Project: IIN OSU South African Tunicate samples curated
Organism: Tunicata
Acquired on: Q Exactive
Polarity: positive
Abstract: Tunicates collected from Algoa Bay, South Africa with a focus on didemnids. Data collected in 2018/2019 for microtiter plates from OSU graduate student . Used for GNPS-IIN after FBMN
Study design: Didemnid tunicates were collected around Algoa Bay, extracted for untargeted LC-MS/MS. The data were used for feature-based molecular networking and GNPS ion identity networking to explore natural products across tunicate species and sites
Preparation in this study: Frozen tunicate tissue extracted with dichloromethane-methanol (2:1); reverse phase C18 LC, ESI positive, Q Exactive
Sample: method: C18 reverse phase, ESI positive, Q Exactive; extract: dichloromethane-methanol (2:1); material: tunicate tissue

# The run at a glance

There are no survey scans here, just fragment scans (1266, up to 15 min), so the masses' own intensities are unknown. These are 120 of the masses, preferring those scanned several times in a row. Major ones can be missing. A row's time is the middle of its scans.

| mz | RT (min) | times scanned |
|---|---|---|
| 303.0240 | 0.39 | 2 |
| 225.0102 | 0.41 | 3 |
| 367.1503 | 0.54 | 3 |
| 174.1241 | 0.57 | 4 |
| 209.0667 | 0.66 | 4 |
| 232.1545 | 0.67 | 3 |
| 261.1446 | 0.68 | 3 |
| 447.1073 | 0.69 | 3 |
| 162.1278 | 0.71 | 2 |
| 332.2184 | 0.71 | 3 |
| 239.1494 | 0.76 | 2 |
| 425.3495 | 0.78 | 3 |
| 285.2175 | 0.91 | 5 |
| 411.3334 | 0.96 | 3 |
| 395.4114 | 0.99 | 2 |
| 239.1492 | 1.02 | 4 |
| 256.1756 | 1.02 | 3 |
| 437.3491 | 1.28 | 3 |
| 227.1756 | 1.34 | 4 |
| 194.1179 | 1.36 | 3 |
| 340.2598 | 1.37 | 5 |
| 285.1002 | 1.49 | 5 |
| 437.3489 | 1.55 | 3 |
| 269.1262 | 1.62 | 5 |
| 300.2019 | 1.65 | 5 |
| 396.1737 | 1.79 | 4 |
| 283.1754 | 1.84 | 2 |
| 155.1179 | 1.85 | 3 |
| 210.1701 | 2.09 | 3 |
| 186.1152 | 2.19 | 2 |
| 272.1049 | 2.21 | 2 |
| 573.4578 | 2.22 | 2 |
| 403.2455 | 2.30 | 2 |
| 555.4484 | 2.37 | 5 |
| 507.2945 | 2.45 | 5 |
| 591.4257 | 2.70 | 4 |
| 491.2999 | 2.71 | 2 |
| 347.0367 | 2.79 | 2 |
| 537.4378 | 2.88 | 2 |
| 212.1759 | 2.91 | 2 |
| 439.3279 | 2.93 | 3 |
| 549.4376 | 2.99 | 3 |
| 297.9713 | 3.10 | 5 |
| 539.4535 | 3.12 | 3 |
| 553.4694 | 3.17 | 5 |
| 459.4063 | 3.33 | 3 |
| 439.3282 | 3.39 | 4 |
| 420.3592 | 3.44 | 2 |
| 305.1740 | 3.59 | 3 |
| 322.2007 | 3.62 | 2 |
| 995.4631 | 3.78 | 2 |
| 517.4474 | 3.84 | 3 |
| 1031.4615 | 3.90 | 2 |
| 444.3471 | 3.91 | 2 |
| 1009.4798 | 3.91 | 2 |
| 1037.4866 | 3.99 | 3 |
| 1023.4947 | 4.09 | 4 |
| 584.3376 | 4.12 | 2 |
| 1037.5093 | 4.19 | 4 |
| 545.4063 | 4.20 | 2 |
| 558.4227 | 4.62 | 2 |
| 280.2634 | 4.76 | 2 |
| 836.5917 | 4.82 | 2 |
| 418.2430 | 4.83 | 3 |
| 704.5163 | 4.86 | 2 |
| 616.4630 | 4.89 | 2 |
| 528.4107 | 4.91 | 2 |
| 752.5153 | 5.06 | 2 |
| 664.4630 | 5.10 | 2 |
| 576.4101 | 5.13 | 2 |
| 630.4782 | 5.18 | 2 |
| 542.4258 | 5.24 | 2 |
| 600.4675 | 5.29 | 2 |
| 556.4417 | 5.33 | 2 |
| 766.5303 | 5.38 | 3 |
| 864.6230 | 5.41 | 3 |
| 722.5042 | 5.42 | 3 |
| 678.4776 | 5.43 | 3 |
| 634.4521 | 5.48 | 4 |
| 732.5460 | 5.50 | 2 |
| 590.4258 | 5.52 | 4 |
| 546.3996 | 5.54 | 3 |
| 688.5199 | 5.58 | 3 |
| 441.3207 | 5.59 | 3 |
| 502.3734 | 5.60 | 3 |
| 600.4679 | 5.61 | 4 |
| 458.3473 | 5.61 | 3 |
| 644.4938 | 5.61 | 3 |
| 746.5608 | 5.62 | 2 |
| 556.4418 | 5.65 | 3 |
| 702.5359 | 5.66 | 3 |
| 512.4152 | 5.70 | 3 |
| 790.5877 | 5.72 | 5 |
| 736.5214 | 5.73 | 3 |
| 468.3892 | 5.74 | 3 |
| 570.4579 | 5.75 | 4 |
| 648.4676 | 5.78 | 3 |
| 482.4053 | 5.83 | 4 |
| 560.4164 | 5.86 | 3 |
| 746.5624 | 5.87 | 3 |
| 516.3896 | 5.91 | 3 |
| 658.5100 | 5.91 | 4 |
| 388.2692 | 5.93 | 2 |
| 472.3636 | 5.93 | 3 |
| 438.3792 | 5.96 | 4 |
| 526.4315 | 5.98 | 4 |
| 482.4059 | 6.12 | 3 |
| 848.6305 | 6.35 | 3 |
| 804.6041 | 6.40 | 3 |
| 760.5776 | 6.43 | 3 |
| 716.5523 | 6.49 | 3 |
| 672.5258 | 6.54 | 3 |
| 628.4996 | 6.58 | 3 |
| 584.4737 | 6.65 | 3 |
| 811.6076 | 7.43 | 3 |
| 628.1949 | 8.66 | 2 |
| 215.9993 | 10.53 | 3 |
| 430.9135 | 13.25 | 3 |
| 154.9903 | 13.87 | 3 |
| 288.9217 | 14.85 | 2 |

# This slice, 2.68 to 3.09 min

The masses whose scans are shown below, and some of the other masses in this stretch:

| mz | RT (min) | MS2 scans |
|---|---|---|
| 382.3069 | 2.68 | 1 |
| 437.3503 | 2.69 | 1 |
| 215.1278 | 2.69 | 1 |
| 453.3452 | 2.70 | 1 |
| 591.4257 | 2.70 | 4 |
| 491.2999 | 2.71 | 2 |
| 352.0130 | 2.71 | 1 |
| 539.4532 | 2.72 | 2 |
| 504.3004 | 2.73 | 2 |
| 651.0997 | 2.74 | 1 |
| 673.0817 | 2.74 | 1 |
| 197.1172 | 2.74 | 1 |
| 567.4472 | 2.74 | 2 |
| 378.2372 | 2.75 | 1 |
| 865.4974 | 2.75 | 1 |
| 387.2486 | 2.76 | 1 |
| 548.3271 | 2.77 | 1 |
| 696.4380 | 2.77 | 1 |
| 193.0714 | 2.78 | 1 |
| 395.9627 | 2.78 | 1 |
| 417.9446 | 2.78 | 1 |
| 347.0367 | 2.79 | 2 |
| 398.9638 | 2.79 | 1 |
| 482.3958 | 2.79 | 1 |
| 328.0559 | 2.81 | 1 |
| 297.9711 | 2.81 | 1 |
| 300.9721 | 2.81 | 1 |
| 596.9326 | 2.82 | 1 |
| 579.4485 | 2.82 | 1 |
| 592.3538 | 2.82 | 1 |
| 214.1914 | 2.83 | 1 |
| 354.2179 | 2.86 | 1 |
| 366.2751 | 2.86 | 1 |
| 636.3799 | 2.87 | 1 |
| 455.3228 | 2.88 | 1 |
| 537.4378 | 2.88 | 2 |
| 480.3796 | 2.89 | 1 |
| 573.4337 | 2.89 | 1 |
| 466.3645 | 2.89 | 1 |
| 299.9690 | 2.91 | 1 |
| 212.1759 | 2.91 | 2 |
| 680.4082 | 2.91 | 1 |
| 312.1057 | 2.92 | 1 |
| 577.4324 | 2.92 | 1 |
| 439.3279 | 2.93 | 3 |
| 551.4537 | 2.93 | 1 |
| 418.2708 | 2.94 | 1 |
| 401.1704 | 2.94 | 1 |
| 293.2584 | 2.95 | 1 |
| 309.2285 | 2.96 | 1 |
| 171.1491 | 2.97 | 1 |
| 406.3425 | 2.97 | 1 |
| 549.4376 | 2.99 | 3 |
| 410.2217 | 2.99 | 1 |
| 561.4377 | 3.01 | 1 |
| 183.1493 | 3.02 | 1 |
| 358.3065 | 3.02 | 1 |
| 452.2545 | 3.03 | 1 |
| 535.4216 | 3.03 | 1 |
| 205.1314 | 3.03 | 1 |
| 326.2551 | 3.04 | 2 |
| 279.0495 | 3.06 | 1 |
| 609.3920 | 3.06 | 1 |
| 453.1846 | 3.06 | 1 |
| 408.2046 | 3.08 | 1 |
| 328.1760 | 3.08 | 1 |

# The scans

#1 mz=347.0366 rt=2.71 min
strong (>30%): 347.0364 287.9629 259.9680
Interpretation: Composition C14H17BrN2NaO2+; not identified further. This ion alone may not settle the call. Estimated probability 0.96.

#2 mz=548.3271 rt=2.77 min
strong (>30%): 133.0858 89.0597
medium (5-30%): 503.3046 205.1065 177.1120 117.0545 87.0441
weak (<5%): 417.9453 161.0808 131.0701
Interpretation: C23H50NO13+; most likely C23H46O13 as [M+NH4]+. No structure assigned. Estimated probability 0.98. Likely class: Carboxylic acids and derivatives.
Structure candidates for C23H46O13 [M+NH4]+, most likely first: O=C(O)CCOCCOCCOCCOCCOCCOCCOCCOCCOCCOCCO 0.20; COC(=O)COCCOCCOCCOCCOCCOCCOCCOCCOCCOCCO 0.12; O=COCCOCCOCCOCCOCCOCCOCCOCCOCCOCCOCCO (in silico) 0.11; none of these 0.57

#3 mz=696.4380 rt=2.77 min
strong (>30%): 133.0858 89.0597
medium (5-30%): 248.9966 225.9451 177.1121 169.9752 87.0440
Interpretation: Likely HO-PEG15-OH, OCCOCCOCCOCCOCCOCCOCCOCCOCCOCCOCCOCCOCCOCCOCCO (C30H62O16, [M+NH4]+). Estimated probability 0.88.
Structure candidates for C30H62O16 [M+NH4]+, most likely first: HO-PEG15-OH, OCCOCCOCCOCCOCCOCCOCCOCCOCCOCCOCCOCCOCCOCCOCCO 0.88; none of these 0.12

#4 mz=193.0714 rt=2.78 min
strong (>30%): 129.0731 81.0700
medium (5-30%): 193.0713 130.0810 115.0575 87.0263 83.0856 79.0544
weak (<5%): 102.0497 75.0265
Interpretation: Ion formula probably C8H17OS2+. Estimated probability 0.73.

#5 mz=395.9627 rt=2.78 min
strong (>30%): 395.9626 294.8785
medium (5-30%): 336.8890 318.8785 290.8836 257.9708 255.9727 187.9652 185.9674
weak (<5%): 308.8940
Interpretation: Likely inorganic or metal-containing ion. Estimated probability 0.80.

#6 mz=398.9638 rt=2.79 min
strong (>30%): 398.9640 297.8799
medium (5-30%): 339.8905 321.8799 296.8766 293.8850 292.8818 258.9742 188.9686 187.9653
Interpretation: Likely inorganic or metal-containing ion. Estimated probability 0.65.

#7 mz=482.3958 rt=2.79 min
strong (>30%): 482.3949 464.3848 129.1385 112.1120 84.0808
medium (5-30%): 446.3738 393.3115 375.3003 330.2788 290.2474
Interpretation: Level 4: C27H51N3O4 | [M+H]+.

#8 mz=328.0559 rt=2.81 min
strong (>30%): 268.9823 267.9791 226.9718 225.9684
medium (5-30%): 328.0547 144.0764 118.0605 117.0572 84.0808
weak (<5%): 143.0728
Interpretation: Likely inorganic or metal-containing ion. Estimated probability 0.80.

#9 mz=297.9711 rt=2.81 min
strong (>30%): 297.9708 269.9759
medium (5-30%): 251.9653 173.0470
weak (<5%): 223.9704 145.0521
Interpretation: C11H9BrNO4+; most likely C11H8BrNO4 as [M+H]+. No structure assigned. Estimated probability 1.00. Likely class: Quinolines and derivatives.
Structure candidates for C11H8BrNO4 [M+H]+, most likely first: 5-bromo-8-methoxy-4-oxo-1H-quinoline-2-carboxylic acid, COc1ccc(Br)c2c(=O)cc(C(=O)O)[nH]c12 0.33; 8-bromo-5-methoxy-4-oxo-1H-quinoline-2-carboxylic acid, COc1ccc(Br)c2[nH]c(C(=O)O)cc(=O)c12 0.13; 6-bromo-4-hydroxy-8-methoxyquinoline-2-carboxylic acid, COc1cc(Br)cc2c(=O)cc(C(=O)O)[nH]c12 0.09; 8-bromo-6-methoxy-4-oxo-1H-quinoline-2-carboxylic acid, COc1cc(Br)c2[nH]c(C(=O)O)cc(=O)c2c1 0.05; Cc1ccc(O)c2[nH]c(C(=O)O)c(Br)c(=O)c12 0.04; none of these 0.36

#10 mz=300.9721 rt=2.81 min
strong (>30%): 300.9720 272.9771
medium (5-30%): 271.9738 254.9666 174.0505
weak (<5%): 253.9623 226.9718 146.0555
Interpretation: Likely inorganic or metal-containing ion. Estimated probability 0.65.

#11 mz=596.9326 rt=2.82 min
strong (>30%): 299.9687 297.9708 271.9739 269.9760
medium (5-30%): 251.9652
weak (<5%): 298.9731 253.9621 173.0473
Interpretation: Likely inorganic or metal-containing ion. Estimated probability 0.65.

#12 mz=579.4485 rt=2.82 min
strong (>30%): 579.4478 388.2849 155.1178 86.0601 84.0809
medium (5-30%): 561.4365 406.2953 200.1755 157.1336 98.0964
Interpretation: Losses from the precursor: H2O to 561.4365. Ion formula probably C32H59N4O5+. Estimated probability 0.79.

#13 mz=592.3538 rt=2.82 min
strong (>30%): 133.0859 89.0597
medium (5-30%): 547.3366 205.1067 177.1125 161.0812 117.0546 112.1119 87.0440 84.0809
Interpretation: Likely COC(=O)COCCOCCOCCOCCOCCOCCOCCOCCOCCOCCOCCO (C25H50O14, [M+NH4]+). Estimated probability 0.71. Likely class: Carboxylic acids and derivatives.
Structure candidates for C25H50O14 [M+NH4]+, most likely first: COC(=O)COCCOCCOCCOCCOCCOCCOCCOCCOCCOCCOCCO 0.71; none of these 0.29

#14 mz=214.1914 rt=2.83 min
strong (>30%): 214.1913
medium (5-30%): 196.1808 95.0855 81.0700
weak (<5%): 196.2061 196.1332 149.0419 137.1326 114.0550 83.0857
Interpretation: Losses from the precursor: H2O to 196.1808. C11H24N3O+; most likely C11H23N3O as [M+H]+. No structure assigned. Estimated probability 0.89.
Structure candidates for C11H23N3O [M+H]+, most likely first: CCCCC(O)CC=CCCNC(=N)N (in silico) 0.08; NC(N)=NCCCC(O)C1CCCCC1 (in silico) 0.03; none of these 0.89

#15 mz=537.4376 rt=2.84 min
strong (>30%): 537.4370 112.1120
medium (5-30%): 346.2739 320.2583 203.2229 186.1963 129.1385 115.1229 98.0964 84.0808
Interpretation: C30H57N4O4+; most likely C30H56N4O4 as [M+H]+. No structure assigned. Estimated probability 0.95.

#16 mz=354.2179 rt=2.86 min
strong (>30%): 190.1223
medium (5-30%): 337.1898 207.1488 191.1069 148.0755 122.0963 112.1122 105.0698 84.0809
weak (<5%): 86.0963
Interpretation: C21H28N3O2+; most likely C21H27N3O2 as [M+H]+. No structure assigned. Estimated probability 0.70.

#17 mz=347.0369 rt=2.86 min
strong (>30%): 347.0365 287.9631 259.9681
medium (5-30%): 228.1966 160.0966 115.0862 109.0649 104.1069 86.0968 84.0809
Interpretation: Likely inorganic or metal-containing ion. Estimated probability 0.80.

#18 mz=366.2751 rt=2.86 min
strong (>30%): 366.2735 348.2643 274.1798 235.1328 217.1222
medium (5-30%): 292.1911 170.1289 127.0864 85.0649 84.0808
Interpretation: Losses from the precursor: H2O to 348.2643. By mass alone: 84.0808 C5H10N+. Ranked ion formulas (unconfirmed): C20H36N3O3+ 0.92. The first would be C20H35N3O3 as [M+H]+.

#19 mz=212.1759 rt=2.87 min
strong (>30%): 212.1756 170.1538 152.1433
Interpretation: C11H22N3O+; most likely C11H21N3O as [M+H]+. No structure assigned. Estimated probability 0.82.

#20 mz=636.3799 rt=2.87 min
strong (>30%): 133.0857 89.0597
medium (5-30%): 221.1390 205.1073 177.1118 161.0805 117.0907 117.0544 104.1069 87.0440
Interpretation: C27H58NO15+; most likely C27H54O15 as [M+NH4]+. No structure assigned. Estimated probability 0.97. Likely class: Carboxylic acids and derivatives.
Structure candidates for C27H54O15 [M+NH4]+, most likely first: O=C(O)CCOCCOCCOCCOCCOCCOCCOCCOCCOCCOCCOCCOCCO 0.18; COC(=O)COCCOCCOCCOCCOCCOCCOCCOCCOCCOCCOCCOCCO 0.13; O=COCCOCCOCCOCCOCCOCCOCCOCCOCCOCCOCCOCCOCCO (in silico) 0.05; none of these 0.64

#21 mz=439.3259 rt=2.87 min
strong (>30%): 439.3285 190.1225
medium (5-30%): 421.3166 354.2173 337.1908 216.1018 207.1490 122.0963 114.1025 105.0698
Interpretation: Losses from the precursor: H2O to 421.3166. C23H43N4O4+; most likely C23H42N4O4 as [M+H]+. No structure assigned. A better scan would help confirm this. Estimated probability 0.84.

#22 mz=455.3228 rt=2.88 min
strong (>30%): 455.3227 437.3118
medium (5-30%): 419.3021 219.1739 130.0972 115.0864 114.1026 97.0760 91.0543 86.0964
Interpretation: Losses from the precursor: H2O to 437.3118. C23H43N4O5+; most likely C23H42N4O5 as [M+H]+. No structure assigned. Estimated probability 0.81.

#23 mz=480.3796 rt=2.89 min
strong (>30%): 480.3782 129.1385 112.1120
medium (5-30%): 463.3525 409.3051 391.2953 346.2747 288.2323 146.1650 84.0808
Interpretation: C27H50N3O4+; most likely C27H49N3O4 as [M+H]+. No structure assigned. Estimated probability 0.91.

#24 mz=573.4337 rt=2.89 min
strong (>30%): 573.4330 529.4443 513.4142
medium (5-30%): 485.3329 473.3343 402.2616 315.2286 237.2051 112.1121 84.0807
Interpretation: Losses from the precursor: CO2 to 529.4443, C2H4O2 to 513.4142. By mass alone: 112.1121 C7H14N+, 84.0807 C5H10N+.

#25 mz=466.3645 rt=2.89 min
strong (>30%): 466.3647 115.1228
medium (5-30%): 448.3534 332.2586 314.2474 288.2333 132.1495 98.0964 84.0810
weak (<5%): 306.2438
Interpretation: Precursor ion composition C26H48N3O4+; no structure assigned.

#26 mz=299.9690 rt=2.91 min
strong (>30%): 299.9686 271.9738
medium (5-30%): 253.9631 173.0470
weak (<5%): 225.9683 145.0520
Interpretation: Likely inorganic or metal-containing ion. Estimated probability 0.80.

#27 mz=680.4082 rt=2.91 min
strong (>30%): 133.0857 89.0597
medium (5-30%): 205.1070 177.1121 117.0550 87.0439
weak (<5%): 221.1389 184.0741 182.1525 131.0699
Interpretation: C29H62NO16+; most likely C29H58O16 as [M+NH4]+. No structure assigned. Estimated probability 0.82. Likely class: Carboxylic acids and derivatives.
Structure candidates for C29H58O16 [M+NH4]+, most likely first: O=C(O)CCOCCOCCOCCOCCOCCOCCOCCOCCOCCOCCOCCOCCOCCO 0.21; COC(=O)COCCOCCOCCOCCOCCOCCOCCOCCOCCOCCOCCOCCOCCO 0.11; O=COCCOCCOCCOCCOCCOCCOCCOCCOCCOCCOCCOCCOCCOCCO (in silico) 0.04; none of these 0.64

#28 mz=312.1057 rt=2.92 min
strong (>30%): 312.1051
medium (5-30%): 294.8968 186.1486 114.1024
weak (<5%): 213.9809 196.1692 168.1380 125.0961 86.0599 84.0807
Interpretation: By mass alone: 86.0599 C4H8NO+, 84.0807 C5H10N+. Commonly read as 84.0807 (lysine or pipecolate immonium), though other structures fit.

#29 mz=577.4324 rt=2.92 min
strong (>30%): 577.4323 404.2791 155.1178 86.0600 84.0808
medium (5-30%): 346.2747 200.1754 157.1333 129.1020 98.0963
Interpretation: C32H57N4O5+; most likely C32H56N4O5 as [M+H]+. No structure assigned. Estimated probability 0.72.

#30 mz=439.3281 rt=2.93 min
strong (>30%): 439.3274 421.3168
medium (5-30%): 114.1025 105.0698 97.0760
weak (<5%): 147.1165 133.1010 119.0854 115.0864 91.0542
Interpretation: C23H43N4O4+; most likely C23H42N4O4 as [M+H]+. No structure assigned. Estimated probability 0.96.

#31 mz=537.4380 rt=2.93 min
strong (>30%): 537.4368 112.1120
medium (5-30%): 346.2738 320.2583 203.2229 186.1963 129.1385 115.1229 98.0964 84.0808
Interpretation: C30H57N4O4+; most likely C30H56N4O4 as [M+H]+. No structure assigned. Estimated probability 0.95.

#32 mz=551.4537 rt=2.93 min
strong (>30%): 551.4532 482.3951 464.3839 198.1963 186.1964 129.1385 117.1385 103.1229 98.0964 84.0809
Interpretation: By mass alone: 129.1385 C7H17N2+, 117.1385 C6H17N2+, 103.1229 C5H15N2+, 98.0964 C6H12N+, 84.0809 C5H10N+. Commonly read as 84.0809 (lysine or pipecolate immonium), though other structures fit. Ranked ion formulas (unconfirmed): C31H59N4O4+ 0.68. The first would be C31H58N4O4 as [M+H]+.

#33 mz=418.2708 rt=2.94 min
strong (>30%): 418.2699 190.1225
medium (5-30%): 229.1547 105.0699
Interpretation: Ion formula probably C23H36N3O4+. Estimated probability 0.53.

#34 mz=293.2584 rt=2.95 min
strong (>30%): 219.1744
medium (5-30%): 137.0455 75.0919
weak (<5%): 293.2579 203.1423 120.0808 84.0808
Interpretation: Ion formula probably C18H33N2O+. Estimated probability 0.61.
Structure candidates for C18H32N2O [M+H]+, most likely first: 4-[(3-aminopropylamino)methyl]-2,6-ditert-butylphenol, CC(C)(C)c1cc(CNCCCN)cc(C(C)(C)C)c1O 0.10; none of these 0.90

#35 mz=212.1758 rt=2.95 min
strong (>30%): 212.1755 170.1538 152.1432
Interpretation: C11H22N3O+; most likely C11H21N3O as [M+H]+. No structure assigned. Estimated probability 0.82.

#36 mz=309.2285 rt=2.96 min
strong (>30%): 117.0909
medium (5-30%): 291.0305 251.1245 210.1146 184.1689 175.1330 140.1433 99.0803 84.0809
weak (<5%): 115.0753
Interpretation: By mass alone: 140.1433 C9H18N+, 84.0809 C5H10N+. Commonly read as 84.0809 (lysine or pipecolate immonium), though other structures fit.

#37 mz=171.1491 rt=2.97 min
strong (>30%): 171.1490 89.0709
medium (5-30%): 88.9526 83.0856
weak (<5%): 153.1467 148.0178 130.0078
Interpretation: C9H19N2O+; most likely C9H18N2O as [M+H]+. No structure assigned. Estimated probability 0.93.
Structure candidates for C9H18N2O [M+H]+, most likely first: 2-amino-N-cyclohexylpropanamide, CC(N)C(=O)NC1CCCCC1 0.04; 2-(methylamino)-N-(1-methylcyclopentyl)acetamide, CNCC(=O)NC1(C)CCCC1 0.04; 1-Cyclohexyl-3-ethylurea, CCNC(=O)NC1CCCCC1 0.04; none of these 0.88

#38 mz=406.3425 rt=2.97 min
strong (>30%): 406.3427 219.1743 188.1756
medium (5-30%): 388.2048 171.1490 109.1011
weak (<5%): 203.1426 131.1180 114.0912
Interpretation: Ion formula probably C24H44N3O2+. Estimated probability 0.79.

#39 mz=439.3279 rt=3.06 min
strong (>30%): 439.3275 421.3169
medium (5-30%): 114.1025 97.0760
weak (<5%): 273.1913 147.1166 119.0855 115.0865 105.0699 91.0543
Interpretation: Composition C23H43N4O4+; not identified further. Estimated probability 1.00.

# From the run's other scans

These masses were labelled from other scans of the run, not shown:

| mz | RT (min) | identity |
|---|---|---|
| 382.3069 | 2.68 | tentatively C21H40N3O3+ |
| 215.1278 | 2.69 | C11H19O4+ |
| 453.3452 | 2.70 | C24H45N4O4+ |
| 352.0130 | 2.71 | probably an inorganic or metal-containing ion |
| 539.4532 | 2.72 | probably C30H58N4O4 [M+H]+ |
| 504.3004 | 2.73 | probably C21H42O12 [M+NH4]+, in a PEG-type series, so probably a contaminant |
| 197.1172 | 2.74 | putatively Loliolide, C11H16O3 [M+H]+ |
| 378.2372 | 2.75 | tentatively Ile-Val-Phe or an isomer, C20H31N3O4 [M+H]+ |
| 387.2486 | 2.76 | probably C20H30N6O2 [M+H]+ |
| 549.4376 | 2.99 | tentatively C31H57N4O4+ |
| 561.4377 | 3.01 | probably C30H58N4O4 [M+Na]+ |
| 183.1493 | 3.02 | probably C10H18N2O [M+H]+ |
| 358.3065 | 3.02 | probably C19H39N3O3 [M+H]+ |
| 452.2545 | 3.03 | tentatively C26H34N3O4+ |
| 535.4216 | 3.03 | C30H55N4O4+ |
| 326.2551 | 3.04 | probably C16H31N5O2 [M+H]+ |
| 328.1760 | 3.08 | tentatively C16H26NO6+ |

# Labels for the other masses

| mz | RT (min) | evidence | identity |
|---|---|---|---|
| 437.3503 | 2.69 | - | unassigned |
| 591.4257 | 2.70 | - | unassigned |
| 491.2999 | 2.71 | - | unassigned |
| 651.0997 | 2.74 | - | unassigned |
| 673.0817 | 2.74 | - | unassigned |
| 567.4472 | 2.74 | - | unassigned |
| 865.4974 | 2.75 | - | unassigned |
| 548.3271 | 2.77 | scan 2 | probably C23H46O13 [M+NH4]+, in a PEG-type series, so probably a contaminant |
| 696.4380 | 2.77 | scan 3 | likely HO-PEG15-OH, C30H62O16 [M+NH4]+, usually a lab contaminant |
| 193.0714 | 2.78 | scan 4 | tentatively C8H17OS2+ |
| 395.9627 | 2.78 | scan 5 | probably an inorganic or metal-containing ion |
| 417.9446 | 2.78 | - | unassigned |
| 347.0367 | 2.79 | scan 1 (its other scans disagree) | probably C14H17BrN2NaO2+ |
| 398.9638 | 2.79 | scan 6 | probably an inorganic or metal-containing ion |
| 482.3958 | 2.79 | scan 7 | probably C27H51N3O4 [M+H]+ |
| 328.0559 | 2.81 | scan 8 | probably an inorganic or metal-containing ion |
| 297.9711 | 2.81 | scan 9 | probably C11H8BrNO4 [M+H]+ |
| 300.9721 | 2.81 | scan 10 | probably an inorganic or metal-containing ion |
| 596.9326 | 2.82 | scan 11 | probably an inorganic or metal-containing ion |
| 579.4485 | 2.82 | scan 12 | tentatively C32H59N4O5+ |
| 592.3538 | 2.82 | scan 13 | likely COC(=O)COCCOCCOCCOCCOCCOCCOCCOCCOCCOCCOCCO, C25H50O14 [M+NH4]+, usually a lab contaminant |
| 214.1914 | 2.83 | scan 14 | probably C11H23N3O [M+H]+ |
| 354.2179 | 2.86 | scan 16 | probably C21H27N3O2 [M+H]+ |
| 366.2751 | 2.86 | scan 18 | unassigned |
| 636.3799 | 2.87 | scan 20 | probably C27H54O15 [M+NH4]+, in a PEG-type series, so probably a contaminant |
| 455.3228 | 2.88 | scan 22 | probably C23H42N4O5 [M+H]+ |
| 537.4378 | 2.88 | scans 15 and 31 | probably C30H56N4O4 [M+H]+ |
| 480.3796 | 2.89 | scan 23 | probably C27H49N3O4 [M+H]+ |
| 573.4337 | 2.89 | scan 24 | unassigned |
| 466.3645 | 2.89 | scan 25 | C26H48N3O4+ |
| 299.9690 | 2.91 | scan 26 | probably an inorganic or metal-containing ion |
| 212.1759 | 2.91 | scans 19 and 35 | probably C11H21N3O [M+H]+ |
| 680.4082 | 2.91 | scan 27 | probably C29H58O16 [M+NH4]+, in a PEG-type series, so probably a contaminant |
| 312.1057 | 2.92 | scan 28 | unassigned |
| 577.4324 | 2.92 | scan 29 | probably C32H56N4O5 [M+H]+ |
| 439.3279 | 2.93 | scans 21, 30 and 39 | probably C23H42N4O4 [M+H]+ |
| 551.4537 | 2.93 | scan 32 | unassigned |
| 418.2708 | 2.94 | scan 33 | tentatively C23H36N3O4+ |
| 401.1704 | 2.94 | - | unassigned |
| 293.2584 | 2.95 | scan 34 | tentatively C18H33N2O+ |
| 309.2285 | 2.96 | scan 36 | unassigned |
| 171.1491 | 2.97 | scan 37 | probably C9H18N2O [M+H]+ |
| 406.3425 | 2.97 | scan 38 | tentatively C24H44N3O2+ |
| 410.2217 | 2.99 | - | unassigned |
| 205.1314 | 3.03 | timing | probably [M+Na]+ of the molecule that gives 183.1493 (C10H18N2O) |
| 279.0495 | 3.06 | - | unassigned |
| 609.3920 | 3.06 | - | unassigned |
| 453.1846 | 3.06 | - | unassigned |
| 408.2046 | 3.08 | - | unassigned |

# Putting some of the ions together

- At 3.02 min, 2 masses probably come from one molecule, C10H18N2O: 183.1493 [M+H]+ and 205.1314 [M+Na]+.